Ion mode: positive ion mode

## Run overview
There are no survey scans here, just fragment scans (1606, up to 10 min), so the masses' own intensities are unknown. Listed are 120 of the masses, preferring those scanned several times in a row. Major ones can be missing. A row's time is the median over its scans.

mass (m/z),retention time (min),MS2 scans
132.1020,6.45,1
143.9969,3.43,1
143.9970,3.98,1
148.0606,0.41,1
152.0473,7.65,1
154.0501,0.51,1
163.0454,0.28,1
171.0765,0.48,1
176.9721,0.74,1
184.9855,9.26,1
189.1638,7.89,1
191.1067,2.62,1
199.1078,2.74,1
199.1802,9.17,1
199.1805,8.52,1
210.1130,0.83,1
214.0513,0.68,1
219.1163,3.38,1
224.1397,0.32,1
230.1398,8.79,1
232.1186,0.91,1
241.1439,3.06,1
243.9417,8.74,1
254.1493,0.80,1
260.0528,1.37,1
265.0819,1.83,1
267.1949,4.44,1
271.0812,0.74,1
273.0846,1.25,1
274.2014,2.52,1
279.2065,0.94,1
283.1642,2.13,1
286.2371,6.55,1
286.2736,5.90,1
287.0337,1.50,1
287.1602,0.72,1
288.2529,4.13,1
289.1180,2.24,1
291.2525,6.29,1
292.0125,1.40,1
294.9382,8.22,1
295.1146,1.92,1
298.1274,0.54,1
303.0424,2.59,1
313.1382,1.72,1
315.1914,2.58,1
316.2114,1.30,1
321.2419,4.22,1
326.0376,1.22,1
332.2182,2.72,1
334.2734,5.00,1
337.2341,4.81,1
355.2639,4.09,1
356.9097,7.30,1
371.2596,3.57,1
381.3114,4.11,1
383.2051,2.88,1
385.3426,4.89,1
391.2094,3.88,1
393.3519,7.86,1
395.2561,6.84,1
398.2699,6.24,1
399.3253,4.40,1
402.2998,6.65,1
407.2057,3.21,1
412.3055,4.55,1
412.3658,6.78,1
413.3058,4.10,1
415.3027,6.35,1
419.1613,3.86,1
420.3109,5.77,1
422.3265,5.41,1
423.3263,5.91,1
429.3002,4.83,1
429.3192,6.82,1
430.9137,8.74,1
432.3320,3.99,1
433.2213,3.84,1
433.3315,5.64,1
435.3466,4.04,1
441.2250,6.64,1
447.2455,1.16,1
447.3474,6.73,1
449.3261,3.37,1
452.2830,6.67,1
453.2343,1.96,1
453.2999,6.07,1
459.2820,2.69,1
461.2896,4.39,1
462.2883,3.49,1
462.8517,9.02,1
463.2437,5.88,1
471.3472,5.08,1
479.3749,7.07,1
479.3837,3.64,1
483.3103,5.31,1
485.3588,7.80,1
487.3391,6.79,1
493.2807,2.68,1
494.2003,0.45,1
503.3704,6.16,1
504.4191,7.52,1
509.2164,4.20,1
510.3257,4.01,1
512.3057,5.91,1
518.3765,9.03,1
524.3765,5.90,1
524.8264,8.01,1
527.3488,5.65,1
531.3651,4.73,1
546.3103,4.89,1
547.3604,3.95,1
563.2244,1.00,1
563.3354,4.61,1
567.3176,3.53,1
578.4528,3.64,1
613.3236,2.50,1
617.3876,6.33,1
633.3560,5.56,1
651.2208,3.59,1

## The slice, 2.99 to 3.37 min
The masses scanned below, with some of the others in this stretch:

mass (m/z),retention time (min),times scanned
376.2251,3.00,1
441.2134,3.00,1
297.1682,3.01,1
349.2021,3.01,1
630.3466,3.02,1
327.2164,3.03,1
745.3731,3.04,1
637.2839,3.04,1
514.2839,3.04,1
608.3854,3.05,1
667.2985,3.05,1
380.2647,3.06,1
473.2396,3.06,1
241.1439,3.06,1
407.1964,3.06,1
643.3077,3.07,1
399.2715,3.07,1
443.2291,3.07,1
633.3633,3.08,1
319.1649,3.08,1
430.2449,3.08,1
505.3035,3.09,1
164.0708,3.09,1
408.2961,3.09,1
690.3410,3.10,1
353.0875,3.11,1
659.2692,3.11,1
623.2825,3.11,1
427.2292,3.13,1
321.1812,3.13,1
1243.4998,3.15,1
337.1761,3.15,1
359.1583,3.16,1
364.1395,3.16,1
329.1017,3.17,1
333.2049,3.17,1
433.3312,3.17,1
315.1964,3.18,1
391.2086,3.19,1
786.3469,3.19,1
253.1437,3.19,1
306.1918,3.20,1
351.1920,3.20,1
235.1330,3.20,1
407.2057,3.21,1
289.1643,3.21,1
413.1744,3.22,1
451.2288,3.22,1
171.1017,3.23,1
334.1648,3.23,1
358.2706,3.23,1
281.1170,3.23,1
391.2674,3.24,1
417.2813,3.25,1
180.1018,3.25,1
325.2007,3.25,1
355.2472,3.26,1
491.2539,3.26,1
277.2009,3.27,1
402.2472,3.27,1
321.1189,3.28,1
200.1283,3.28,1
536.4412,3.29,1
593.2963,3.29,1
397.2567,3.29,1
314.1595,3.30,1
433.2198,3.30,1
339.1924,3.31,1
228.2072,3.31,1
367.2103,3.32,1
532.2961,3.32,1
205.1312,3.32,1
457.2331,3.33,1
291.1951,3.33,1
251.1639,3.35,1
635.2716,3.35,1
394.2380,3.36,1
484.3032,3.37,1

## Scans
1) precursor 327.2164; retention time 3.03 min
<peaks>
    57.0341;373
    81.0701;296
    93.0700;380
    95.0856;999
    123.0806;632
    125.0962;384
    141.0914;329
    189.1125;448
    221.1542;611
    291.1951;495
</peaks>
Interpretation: The ion is best explained as C18H31O5+.
Peaks:
- 291.1951 C18H27O3+ loss of 2 H2O
- 221.1542 C14H21O2+ loss of C4H10O3
- 189.1125 C9H17O4+ loss of C9H14O
- 141.0914 C8H13O2+ loss of C10H18O3
- 125.0962 C8H13O+
- 123.0806 C8H11O+
- 95.0856 C7H11+
- 93.0700 C7H9+
- 81.0701 C6H9+
- 57.0341 C3H5O+

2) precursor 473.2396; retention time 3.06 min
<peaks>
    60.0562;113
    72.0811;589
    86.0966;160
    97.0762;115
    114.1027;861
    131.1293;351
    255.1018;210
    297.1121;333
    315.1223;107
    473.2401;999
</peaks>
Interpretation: C24H33N4O6+; most likely C24H32N4O6 as [M+H]+. No structure assigned.
Peaks:
- 473.2401 C24H33N4O6+ precursor
- 315.1223 C18H19O5+ loss of C6H14N4O
- 297.1121 C18H17O4+ loss of C6H16N4O2
- 255.1018 C16H15O3+
- 131.1293 C5H15N4+
- 114.1027 C5H12N3+
- 97.0762 C5H9N2+
- 86.0966 C5H12N+
- 72.0811 C4H10N+

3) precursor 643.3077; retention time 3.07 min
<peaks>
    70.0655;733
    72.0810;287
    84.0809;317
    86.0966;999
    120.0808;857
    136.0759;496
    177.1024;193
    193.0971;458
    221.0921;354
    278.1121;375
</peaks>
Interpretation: C31H43N6O9+; most likely C31H42N6O9 as [M+H]+. No structure assigned. Class: Polypeptides.
Peaks:
- 221.0921 C11H13N2O3+
- 193.0971 C10H13N2O2+
- 177.1024 C10H13N2O+
- 136.0759 C8H10NO+
- 120.0808 C8H10N+
- 86.0966 C5H12N+
- 84.0809 C5H10N+
- 72.0810 C4H10N+
- 70.0655 C4H8N+

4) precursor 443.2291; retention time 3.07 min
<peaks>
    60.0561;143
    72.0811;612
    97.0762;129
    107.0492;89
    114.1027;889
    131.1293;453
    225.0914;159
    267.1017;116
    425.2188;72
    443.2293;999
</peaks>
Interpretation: C23H31N4O5+; most likely C23H30N4O5 as [M+H]+. No structure assigned.
Peaks:
- 443.2293 C23H31N4O5+ precursor
- 425.2188 C23H29N4O4+ loss of H2O
- 267.1017 C17H15O3+ loss of C6H16N4O2
- 225.0914 C15H13O2+
- 131.1293 C5H15N4+
- 114.1027 C5H12N3+
- 107.0492 C7H7O+
- 97.0762 C5H9N2+
- 72.0811 C4H10N+

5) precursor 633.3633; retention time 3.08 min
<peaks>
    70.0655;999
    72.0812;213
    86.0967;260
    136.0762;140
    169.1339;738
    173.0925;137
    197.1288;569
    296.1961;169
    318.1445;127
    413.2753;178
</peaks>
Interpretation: C31H49N6O8+; most likely C31H48N6O8 as [M+H]+. No structure assigned. Class: Polypeptides.
Peaks:
- 413.2753 C20H37N4O5+
- 318.1445 C16H20N3O4+
- 296.1961 C15H26N3O3+
- 197.1288 C10H17N2O2+
- 173.0925 C7H13N2O3+
- 169.1339 C9H17N2O+
- 136.0762 C8H10NO+
- 86.0967 C5H12N+
- 72.0812 C4H10N+
- 70.0655 C4H8N+
Possible structures for C31H48N6O8 [M+H]+ (probability):
- CC(C)C(NC(=O)C(NC(=O)C(NC(=O)C1CCCN1C(=O)C(Cc1ccc(O)cc1)NC(=O)CN)C(C)C)C(C)C)C(=O)O (in silico), p=0.22
- not listed, p=0.78

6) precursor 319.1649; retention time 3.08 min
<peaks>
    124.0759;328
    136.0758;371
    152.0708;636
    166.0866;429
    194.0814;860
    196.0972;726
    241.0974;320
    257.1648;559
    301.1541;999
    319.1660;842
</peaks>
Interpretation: Ion formula C17H23N2O4+; adduct and structure open.
Peaks:
- 319.1660 C17H23N2O4+ precursor
- 301.1541 C17H21N2O3+ loss of H2O
- 257.1648 C16H21N2O+ loss of CH2O3
- 241.0974 C14H13N2O2+
- 196.0972 C10H14NO3+ loss of C7H9NO
- 194.0814 C10H12NO3+ loss of C7H11NO
- 166.0866 C9H12NO2+ loss of C8H11NO2
- 152.0708 C8H10NO2+ loss of C9H13NO2
- 136.0758 C8H10NO+ loss of C9H13NO3
- 124.0759 C7H10NO+ loss of C10H13NO3

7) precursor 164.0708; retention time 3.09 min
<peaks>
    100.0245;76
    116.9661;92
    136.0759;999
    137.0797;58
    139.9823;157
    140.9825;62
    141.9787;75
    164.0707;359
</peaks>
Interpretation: Ion formula C9H10NO2+; adduct and structure open. Another ion of the same compound would help confirm this.
Peaks:
- 164.0707 C9H10NO2+ precursor
- 136.0759 C8H10NO+ loss of CO

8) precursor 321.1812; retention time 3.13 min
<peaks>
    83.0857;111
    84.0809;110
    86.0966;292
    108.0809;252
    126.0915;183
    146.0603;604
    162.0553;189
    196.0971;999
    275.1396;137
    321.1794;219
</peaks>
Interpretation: C17H25N2O4+ fits the precursor's mass; [M+H]+ of C17H24N2O4. Structure not assigned.
Peaks:
- 321.1794 C17H25N2O4+ precursor
- 275.1396 C15H19N2O3+ loss of C2H6O
- 196.0971 C10H14NO3+ loss of C7H11NO
- 162.0553 C9H8NO2+ loss of C8H17NO2
- 146.0603 C9H8NO+ loss of C8H17NO3
- 126.0915 C7H12NO+ loss of C10H13NO3
- 108.0809 C7H10N+
- 86.0966 C5H12N+
- 84.0809 C5H10N+
- 83.0857 C6H11+

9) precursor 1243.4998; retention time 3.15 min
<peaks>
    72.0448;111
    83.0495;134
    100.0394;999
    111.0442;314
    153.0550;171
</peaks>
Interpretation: Small ions: 153.0550 C8H9O3+, 100.0394 C4H6NO2+, 83.0495 C5H7O+, 72.0448 C3H6NO+.

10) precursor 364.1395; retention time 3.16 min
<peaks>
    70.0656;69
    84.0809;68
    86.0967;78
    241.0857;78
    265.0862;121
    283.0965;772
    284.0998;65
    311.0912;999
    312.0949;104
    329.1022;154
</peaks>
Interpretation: C18H22NO7+; most likely C18H18O7 as [M+NH4]+. No structure assigned.
Peaks:
- 329.1022 C18H17O6+ loss of H2O + NH3
- 311.0912 C18H15O5+ loss of 2 H2O + NH3
- 283.0965 C17H15O4+
- 265.0862 C17H13O3+
- 241.0857 C15H13O3+ loss of C3H9NO4

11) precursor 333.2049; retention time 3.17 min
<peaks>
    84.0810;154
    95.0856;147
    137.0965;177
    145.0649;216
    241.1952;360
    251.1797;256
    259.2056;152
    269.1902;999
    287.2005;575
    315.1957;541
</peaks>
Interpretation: Precursor ion composition C20H29O4+; no structure assigned.
Peaks:
- 315.1957 C20H27O3+ loss of H2O
- 287.2005 C19H27O2+ loss of CH2O2
- 269.1902 C19H25O+ loss of CH2O2 + H2O
- 259.2056 C18H27O+ loss of C2H2O3
- 251.1797 C19H23+
- 241.1952 C18H25+ loss of C2H4O4
- 145.0649 C10H9O+ loss of C10H20O3
- 137.0965 C9H13O+ loss of C11H16O3
- 95.0856 C7H11+

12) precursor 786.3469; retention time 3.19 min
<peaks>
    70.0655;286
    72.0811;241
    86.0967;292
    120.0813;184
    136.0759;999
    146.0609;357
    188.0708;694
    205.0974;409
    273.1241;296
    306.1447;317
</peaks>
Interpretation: Small ions: 120.0813 C8H10N+, 86.0967 C5H12N+, 72.0811 C4H10N+, 70.0655 C4H8N+. Commonly read as 120.0813 (phenylalanine immonium), 86.0967 (leucine or isoleucine immonium), 70.0655 (proline immonium), though other structures fit.

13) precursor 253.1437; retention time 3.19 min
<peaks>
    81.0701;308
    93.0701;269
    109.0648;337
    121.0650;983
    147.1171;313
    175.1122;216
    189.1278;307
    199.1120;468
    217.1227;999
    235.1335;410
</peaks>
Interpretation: Formula only (level 4): ion C14H21O4+; adduct uncertain.
Peaks:
- 235.1335 C14H19O3+ loss of H2O
- 217.1227 C14H17O2+ loss of 2 H2O
- 199.1120 C14H15O+ loss of 3 H2O
- 189.1278 C13H17O+ loss of CH2O2 + H2O
- 175.1122 C12H15O+ loss of C2H6O3
- 147.1171 C11H15+ loss of C3H6O4
- 121.0650 C8H9O+ loss of C6H12O3
- 109.0648 C7H9O+ loss of C7H12O3
- 93.0701 C7H9+ loss of C7H12O4
- 81.0701 C6H9+ loss of C8H12O4

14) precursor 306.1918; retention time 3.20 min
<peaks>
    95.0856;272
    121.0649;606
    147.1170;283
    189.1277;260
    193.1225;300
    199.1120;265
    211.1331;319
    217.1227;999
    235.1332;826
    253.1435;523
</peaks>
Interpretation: C14H28NO6+; most likely C14H24O6 as [M+NH4]+. No structure assigned.
Peaks:
- 253.1435 C14H21O4+ loss of 2 H2O + NH3
- 235.1332 C14H19O3+
- 217.1227 C14H17O2+
- 211.1331 C12H19O3+
- 193.1225 C12H17O2+
- 189.1277 C13H17O+
- 147.1170 C11H15+
- 121.0649 C8H9O+
- 95.0856 C7H11+
Possible structures for C14H24O6 [M+NH4]+ (probability):
- 3,10-dihydroxy-4,9-dimethyldodec-6-enedioic acid, CC(CC=CCC(C)C(O)CC(=O)O)C(O)CC(=O)O, p=0.29
- not listed, p=0.71

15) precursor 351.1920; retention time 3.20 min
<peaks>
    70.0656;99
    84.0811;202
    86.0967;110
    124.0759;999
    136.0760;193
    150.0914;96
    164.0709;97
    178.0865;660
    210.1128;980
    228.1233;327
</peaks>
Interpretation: Tentative composition C18H27N2O5+. Another ion of the same compound would help confirm this.
Peaks:
- 228.1233 C11H18NO4+ loss of C7H9NO
- 210.1128 C11H16NO3+ loss of C7H11NO2
- 178.0865 C10H12NO2+ loss of C8H15NO3
- 164.0709 C9H10NO2+ loss of C9H17NO3
- 150.0914 C9H12NO+
- 136.0760 C8H10NO+
- 124.0759 C7H10NO+
- 86.0967 C5H12N+
- 84.0811 C5H10N+
- 70.0656 C4H8N+

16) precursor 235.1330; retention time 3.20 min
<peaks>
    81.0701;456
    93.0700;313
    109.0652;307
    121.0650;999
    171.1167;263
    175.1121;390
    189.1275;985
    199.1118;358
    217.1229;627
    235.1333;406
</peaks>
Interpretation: Neutral losses: H2O to 217.1229, 2 H2O to 199.1118, CH2O2 to 189.1275, C2H4O2 to 175.1121. Small ions: 171.1167 C13H15+, 121.0650 C8H9O+, 109.0652 C7H9O+, 93.0700 C7H9+, 81.0701 C6H9+.

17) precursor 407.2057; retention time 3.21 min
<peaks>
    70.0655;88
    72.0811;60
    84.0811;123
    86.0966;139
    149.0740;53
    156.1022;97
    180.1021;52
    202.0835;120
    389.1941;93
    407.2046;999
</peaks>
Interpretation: Candidate ion formulas, none certain: C21H28N4NaO3+, score 0.11. Neutral losses: H2O to 389.1941. Small ions: 156.1022 C8H14NO2+, 86.0966 C5H12N+, 84.0811 C5H10N+, 72.0811 C4H10N+, 70.0655 C4H8N+. Commonly read as 86.0966 (leucine or isoleucine immonium), 84.0811 (lysine or pipecolate immonium), 70.0655 (proline immonium), though other structures fit.

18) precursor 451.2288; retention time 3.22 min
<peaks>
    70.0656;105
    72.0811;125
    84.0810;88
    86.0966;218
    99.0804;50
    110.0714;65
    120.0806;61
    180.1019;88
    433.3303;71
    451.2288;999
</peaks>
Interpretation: Small ions: 120.0806 C8H10N+, 86.0966 C5H12N+, 84.0810 C5H10N+, 72.0811 C4H10N+, 70.0656 C4H8N+. Commonly read as 120.0806 (phenylalanine immonium), 86.0966 (leucine or isoleucine immonium), 84.0810 (lysine or pipecolate immonium), though other structures fit.

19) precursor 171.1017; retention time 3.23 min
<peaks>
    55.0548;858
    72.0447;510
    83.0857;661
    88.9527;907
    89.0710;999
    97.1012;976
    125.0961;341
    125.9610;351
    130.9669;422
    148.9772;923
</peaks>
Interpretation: Ion formula C9H15O3+; adduct and structure open.

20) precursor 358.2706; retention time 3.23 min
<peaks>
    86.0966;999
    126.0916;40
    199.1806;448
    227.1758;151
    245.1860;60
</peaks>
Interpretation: C18H36N3O4+; most likely C18H35N3O4 as [M+H]+. No structure assigned.
Peaks:
- 245.1860 C12H25N2O3+ loss of C6H11NO
- 227.1758 C12H23N2O2+ loss of C6H13NO2
- 199.1806 C11H23N2O+ loss of C7H13NO3
- 126.0916 C7H12NO+
- 86.0966 C5H12N+
Possible structures for C18H35N3O4 [M+H]+ (probability):
- Leu-leu-leu, CC(C)CC(N)C(=O)NC(CC(C)C)C(=O)NC(CC(C)C)C(=O)O, p=0.15
- Ile-Ile-Ile, CCC(C)C(N)C(=O)NC(C(=O)NC(C(=O)O)C(C)CC)C(C)CC, p=0.04
- not listed, p=0.81

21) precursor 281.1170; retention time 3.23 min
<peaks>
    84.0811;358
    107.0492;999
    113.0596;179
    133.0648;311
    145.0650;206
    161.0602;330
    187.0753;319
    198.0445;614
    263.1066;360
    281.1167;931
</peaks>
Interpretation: Neutral losses: H2O to 263.1066. Small ions: 84.0811 C5H10N+. Commonly read as 84.0811 (lysine or pipecolate immonium), though other structures fit.

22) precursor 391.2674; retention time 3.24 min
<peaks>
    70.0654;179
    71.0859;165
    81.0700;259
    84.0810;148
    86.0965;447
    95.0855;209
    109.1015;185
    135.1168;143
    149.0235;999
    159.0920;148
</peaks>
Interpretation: Small ions: 159.0920 C10H11N2+, 135.1168 C10H15+, 109.1015 C8H13+, 95.0855 C7H11+, 86.0965 C5H12N+, 84.0810 C5H10N+, 81.0700 C6H9+, 71.0859 C5H11+, 70.0654 C4H8N+. Commonly read as 86.0965 (leucine or isoleucine immonium), 70.0654 (proline immonium), though other structures fit.

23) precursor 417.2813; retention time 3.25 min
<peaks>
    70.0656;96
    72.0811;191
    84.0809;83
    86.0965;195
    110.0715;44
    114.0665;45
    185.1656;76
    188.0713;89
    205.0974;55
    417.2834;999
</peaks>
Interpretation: Small ions: 86.0965 C5H12N+, 84.0809 C5H10N+, 72.0811 C4H10N+, 70.0656 C4H8N+. Commonly read as 86.0965 (leucine or isoleucine immonium), 84.0809 (lysine or pipecolate immonium), 70.0656 (proline immonium), though other structures fit.

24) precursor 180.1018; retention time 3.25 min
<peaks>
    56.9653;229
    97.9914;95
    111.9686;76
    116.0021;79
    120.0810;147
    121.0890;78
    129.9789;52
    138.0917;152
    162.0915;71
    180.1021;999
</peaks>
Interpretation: Ion formula C10H14NO2+; adduct and structure open.

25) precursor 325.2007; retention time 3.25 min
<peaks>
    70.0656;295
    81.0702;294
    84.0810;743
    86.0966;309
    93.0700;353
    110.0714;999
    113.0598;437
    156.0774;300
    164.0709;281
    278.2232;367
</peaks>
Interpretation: Small ions: 93.0700 C7H9+, 86.0966 C5H12N+, 84.0810 C5H10N+, 81.0702 C6H9+, 70.0656 C4H8N+. Commonly read as 86.0966 (leucine or isoleucine immonium), 84.0810 (lysine or pipecolate immonium), 70.0656 (proline immonium), though other structures fit.

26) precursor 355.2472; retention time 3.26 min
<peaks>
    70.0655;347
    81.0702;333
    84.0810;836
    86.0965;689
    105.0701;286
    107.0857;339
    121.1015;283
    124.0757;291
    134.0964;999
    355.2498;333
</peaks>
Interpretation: Small ions: 134.0964 C9H12N+, 121.1015 C9H13+, 107.0857 C8H11+, 105.0701 C8H9+, 86.0965 C5H12N+, 84.0810 C5H10N+, 81.0702 C6H9+, 70.0655 C4H8N+. Commonly read as 86.0965 (leucine or isoleucine immonium), 84.0810 (lysine or pipecolate immonium), 70.0655 (proline immonium), though other structures fit.

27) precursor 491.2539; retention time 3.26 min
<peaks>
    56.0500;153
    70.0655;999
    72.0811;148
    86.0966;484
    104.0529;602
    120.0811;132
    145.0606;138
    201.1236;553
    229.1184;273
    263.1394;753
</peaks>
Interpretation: C24H35N4O7+; most likely C24H34N4O7 as [M+H]+. No structure assigned.
Peaks:
- 263.1394 C14H19N2O3+
- 229.1184 C10H17N2O4+
- 201.1236 C9H17N2O3+
- 145.0606 C5H9N2O3+
- 120.0811 C8H10N+
- 86.0966 C5H12N+
- 72.0811 C4H10N+
- 70.0655 C4H8N+
- 56.0500 C3H6N+
Possible structures for C24H34N4O7 [M+H]+ (probability):
- CC(C)C(NC(=O)C(N)CCC(=O)O)C(=O)N1CCCC1C(=O)NC(Cc1ccccc1)C(=O)O (in silico), p=0.17
- CCC(C)C(NC(=O)C(N)CC(=O)O)C(=O)N1CCCC1C(=O)NC(Cc1ccccc1)C(=O)O, p=0.10
- not listed, p=0.73

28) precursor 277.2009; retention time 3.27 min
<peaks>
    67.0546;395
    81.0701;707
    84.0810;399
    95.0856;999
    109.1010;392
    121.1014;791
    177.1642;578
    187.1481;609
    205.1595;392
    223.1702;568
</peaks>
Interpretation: Neutral losses: 3 H2O to 223.1702. Small ions: 84.0810 C5H10N+, 67.0546 C5H7+. Commonly read as 84.0810 (lysine or pipecolate immonium), though other structures fit.

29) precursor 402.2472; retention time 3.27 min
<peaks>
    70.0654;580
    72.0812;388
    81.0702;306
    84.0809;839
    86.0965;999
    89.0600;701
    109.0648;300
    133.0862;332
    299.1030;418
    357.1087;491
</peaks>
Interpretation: Candidate ion formulas, none certain: C20H36NO7+, score 0.18. Small ions: 133.0862 C6H13O3+, 89.0600 C4H9O2+, 86.0965 C5H12N+, 84.0809 C5H10N+, 81.0702 C6H9+, 72.0812 C4H10N+, 70.0654 C4H8N+. Commonly read as 133.0862 (polyethylene glycol unit), 89.0600 (polyethylene glycol unit), 86.0965 (leucine or isoleucine immonium), though other structures fit.

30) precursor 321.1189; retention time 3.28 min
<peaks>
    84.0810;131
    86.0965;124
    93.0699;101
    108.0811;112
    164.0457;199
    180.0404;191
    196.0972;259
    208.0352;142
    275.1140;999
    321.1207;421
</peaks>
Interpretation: Candidate ion formulas, none certain: C14H17N4O5+, score 0.79. Top candidate: [M+H]+ of C14H16N4O5. Under C14H17N4O5+: fragment formulas: 275.1140 C13H15N4O3+, 208.0352 C8H6N3O4+, 196.0972 C10H14NO3+, 180.0404 C7H6N3O3+, 164.0457 C7H6N3O2+, 108.0811 C7H10N+, 93.0699 C7H9+, 86.0965 C5H12N+, 84.0810 C5H10N+. Neutral losses: CH2O2 to 275.1140.

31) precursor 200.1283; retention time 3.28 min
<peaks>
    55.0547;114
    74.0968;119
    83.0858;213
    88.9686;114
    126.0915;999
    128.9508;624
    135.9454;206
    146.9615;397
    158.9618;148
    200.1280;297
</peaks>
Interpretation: C10H18NO3+; most likely C10H17NO3 as [M+H]+. No structure assigned.

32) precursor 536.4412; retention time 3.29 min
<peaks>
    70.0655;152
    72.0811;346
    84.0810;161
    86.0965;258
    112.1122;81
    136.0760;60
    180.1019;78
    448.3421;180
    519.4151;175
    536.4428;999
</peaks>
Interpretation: Tentative composition C31H58N3O4+.
Peaks:
- 536.4428 C31H58N3O4+ precursor
- 519.4151 C31H55N2O4+ loss of NH3
- 448.3421 C27H46NO4+ loss of C4H12N2
- 180.1019 C10H14NO2+
- 136.0760 C8H10NO+
- 112.1122 C7H14N+
- 86.0965 C5H12N+
- 84.0810 C5H10N+
- 72.0811 C4H10N+
- 70.0655 C4H8N+

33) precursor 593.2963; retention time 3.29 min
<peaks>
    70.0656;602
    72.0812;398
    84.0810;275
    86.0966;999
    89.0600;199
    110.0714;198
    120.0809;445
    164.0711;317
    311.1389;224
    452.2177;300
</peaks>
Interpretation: Small ions: 120.0809 C8H10N+, 89.0600 C4H9O2+, 86.0966 C5H12N+, 84.0810 C5H10N+, 72.0812 C4H10N+, 70.0656 C4H8N+. Commonly read as 120.0809 (phenylalanine immonium), 89.0600 (polyethylene glycol unit), 86.0966 (leucine or isoleucine immonium), though other structures fit.

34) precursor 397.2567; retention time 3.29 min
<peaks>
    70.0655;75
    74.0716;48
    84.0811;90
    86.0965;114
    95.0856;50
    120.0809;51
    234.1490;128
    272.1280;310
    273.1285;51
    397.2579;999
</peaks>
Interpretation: Small ions: 120.0809 C8H10N+, 95.0856 C7H11+, 86.0965 C5H12N+, 84.0811 C5H10N+, 74.0716 C2H8N3+, 70.0655 C4H8N+. Commonly read as 120.0809 (phenylalanine immonium), 86.0965 (leucine or isoleucine immonium), 84.0811 (lysine or pipecolate immonium), though other structures fit.

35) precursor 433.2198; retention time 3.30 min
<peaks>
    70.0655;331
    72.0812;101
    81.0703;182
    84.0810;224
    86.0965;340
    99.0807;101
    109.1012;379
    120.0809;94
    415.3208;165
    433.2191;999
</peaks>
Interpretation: Candidate ion formulas, none certain: C19H33N2O9+, score 0.10. Small ions: 120.0809 C8H10N+, 109.1012 C8H13+, 99.0807 C6H11O+, 86.0965 C5H12N+, 84.0810 C5H10N+, 81.0703 C6H9+, 72.0812 C4H10N+, 70.0655 C4H8N+. Commonly read as 120.0809 (phenylalanine immonium), 86.0965 (leucine or isoleucine immonium), 84.0810 (lysine or pipecolate immonium), though other structures fit.

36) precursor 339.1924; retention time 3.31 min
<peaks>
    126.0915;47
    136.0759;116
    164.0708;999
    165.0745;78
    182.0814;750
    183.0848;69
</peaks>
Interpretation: Candidate ion formulas, none certain: C17H27N2O5+, score 0.31.

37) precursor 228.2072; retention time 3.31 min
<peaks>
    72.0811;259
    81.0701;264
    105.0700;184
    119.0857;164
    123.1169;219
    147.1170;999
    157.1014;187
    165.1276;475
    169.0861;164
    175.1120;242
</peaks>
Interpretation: Tentative composition C12H26N3O+. A better scan would help confirm this.

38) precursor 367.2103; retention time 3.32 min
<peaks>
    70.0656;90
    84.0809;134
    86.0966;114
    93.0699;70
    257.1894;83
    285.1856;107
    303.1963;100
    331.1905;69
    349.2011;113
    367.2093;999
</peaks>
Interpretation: Neutral losses: H2O to 349.2011, 2 H2O to 331.1905. Small ions: 93.0699 C7H9+, 86.0966 C5H12N+, 84.0809 C5H10N+, 70.0656 C4H8N+. Commonly read as 86.0966 (leucine or isoleucine immonium), 84.0809 (lysine or pipecolate immonium), 70.0656 (proline immonium), though other structures fit.

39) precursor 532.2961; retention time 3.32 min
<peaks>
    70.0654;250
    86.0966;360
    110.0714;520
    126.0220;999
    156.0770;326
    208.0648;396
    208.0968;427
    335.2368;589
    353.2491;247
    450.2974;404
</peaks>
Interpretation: Tentative composition C26H46NO8S+. A better scan would help confirm this.
Peaks:
- 450.2974 C26H42O6+•
- 335.2368 C24H31O+
- 208.0968 C11H14NO3+
- 208.0648 C7H14NO4S+
- 126.0220 C2H8NO3S+
- 86.0966 C5H12N+
- 70.0654 C4H8N+

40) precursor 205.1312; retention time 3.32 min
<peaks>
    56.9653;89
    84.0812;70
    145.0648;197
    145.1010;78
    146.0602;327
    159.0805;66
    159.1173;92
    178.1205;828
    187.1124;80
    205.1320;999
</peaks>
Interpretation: Tentative composition C10H18N2NaO+. The call may need more than this one scan.
Peaks:
- 205.1320 C10H18N2NaO+ precursor
- 178.1205 C9H17NNaO+ loss of HCN
- 84.0812 C5H10N+ loss of C5H8NNaO

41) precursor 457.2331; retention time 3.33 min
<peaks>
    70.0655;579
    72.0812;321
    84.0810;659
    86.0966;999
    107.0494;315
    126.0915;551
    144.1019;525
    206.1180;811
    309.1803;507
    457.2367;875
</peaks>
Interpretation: Candidate ion formulas, none certain: C25H33N2O6+, score 0.42. Small ions: 107.0494 C7H7O+, 86.0966 C5H12N+, 84.0810 C5H10N+, 72.0812 C4H10N+, 70.0655 C4H8N+. Commonly read as 86.0966 (leucine or isoleucine immonium), 84.0810 (lysine or pipecolate immonium), 70.0655 (proline immonium), though other structures fit.

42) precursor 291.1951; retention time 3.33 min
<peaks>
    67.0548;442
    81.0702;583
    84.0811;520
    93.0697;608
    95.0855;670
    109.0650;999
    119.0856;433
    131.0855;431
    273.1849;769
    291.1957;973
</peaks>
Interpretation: Neutral losses: H2O to 273.1849. Small ions: 131.0855 C10H11+, 119.0856 C9H11+, 95.0855 C7H11+, 93.0697 C7H9+, 84.0811 C5H10N+, 81.0702 C6H9+, 67.0548 C5H7+. Commonly read as 84.0811 (lysine or pipecolate immonium), though other structures fit.

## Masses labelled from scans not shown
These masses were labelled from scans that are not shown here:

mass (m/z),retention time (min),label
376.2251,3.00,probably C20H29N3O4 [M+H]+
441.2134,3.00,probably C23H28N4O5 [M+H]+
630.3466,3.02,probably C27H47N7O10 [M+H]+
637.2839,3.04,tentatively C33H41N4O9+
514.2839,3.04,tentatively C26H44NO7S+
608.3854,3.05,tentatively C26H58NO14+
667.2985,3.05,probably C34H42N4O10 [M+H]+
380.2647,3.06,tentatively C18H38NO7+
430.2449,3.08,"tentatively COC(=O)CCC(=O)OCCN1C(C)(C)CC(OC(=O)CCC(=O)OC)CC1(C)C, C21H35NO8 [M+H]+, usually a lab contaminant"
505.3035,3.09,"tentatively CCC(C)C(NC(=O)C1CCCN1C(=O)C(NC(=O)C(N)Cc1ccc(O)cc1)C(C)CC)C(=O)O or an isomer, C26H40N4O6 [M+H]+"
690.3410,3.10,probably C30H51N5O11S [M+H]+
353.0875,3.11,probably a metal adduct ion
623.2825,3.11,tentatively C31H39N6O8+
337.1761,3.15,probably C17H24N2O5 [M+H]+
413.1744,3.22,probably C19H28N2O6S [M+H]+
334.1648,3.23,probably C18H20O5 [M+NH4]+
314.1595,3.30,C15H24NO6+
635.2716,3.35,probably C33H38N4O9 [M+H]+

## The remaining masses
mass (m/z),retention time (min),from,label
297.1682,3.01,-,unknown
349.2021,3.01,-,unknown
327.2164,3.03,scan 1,C18H31O5+
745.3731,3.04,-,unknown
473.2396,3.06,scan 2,probably C24H32N4O6 [M+H]+
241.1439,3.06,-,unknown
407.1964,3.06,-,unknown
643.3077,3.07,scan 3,probably C31H42N6O9 [M+H]+
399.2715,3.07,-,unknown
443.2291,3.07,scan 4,probably C23H30N4O5 [M+H]+
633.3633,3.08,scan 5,probably C31H48N6O8 [M+H]+
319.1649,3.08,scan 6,C17H23N2O4+
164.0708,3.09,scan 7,probably C9H10NO2+
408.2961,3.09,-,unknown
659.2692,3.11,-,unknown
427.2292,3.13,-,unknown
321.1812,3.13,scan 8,probably C17H24N2O4 [M+H]+
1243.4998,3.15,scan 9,unknown
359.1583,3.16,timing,probably [M+Na]+ of the molecule that gives 337.1761 (C17H24N2O5)
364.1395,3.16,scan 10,probably C18H18O7 [M+NH4]+
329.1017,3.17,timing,probably [M+H-H2O]+ of the molecule that gives 364.1395 (C18H18O7)
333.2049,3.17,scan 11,C20H29O4+
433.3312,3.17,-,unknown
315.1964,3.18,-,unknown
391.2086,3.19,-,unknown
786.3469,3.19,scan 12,unknown
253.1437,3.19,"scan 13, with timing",probably [M+H-2H2O]+ of the molecule that gives 306.1918 (C14H24O6)
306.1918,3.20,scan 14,probably C14H24O6 [M+NH4]+
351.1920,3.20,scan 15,tentatively C18H27N2O5+
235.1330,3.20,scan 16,unknown
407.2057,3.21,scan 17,unknown
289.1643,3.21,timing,probably [M+H]+ of the molecule that gives 306.1918 (C14H24O6)
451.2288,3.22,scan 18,unknown
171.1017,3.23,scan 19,probably C9H15O3+
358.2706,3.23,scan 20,probably C18H35N3O4 [M+H]+
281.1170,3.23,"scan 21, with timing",probably [M+H-2H2O]+ of the molecule that gives 334.1648 (C18H20O5)
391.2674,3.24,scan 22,unknown
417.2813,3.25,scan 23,unknown
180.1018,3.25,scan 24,probably C10H14NO2+
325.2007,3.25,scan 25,unknown
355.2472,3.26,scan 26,unknown
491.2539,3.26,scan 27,probably C24H34N4O7 [M+H]+
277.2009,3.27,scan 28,unknown
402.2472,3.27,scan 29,unknown
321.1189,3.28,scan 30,unknown
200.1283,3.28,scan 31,probably C10H17NO3 [M+H]+
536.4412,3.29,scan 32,tentatively C31H58N3O4+
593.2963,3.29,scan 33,unknown
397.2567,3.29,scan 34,unknown
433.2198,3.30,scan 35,unknown
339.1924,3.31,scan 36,unknown
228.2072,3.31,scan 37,tentatively C12H26N3O+
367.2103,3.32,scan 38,unknown
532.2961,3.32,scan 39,tentatively C26H46NO8S+
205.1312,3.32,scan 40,tentatively C10H18N2NaO+
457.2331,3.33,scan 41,unknown
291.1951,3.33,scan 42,unknown
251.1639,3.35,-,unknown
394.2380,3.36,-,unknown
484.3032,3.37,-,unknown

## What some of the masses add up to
- At 3.15 min, 2 masses probably come from one molecule, C17H24N2O5: 337.1761 [M+H]+ and 359.1583 [M+Na]+.
- At 3.16 min, 2 masses probably come from one molecule, C18H18O7: 364.1395 [M+NH4]+ and 329.1017 [M+H-H2O]+.
- At 3.20 min, 3 masses probably come from one molecule, C14H24O6: 306.1918 [M+NH4]+, 289.1643 [M+H]+ and 253.1437 [M+H-2H2O]+.
- At 3.23 min, 2 masses probably come from one molecule, C18H20O5: 334.1648 [M+NH4]+ and 281.1170 [M+H-2H2O]+.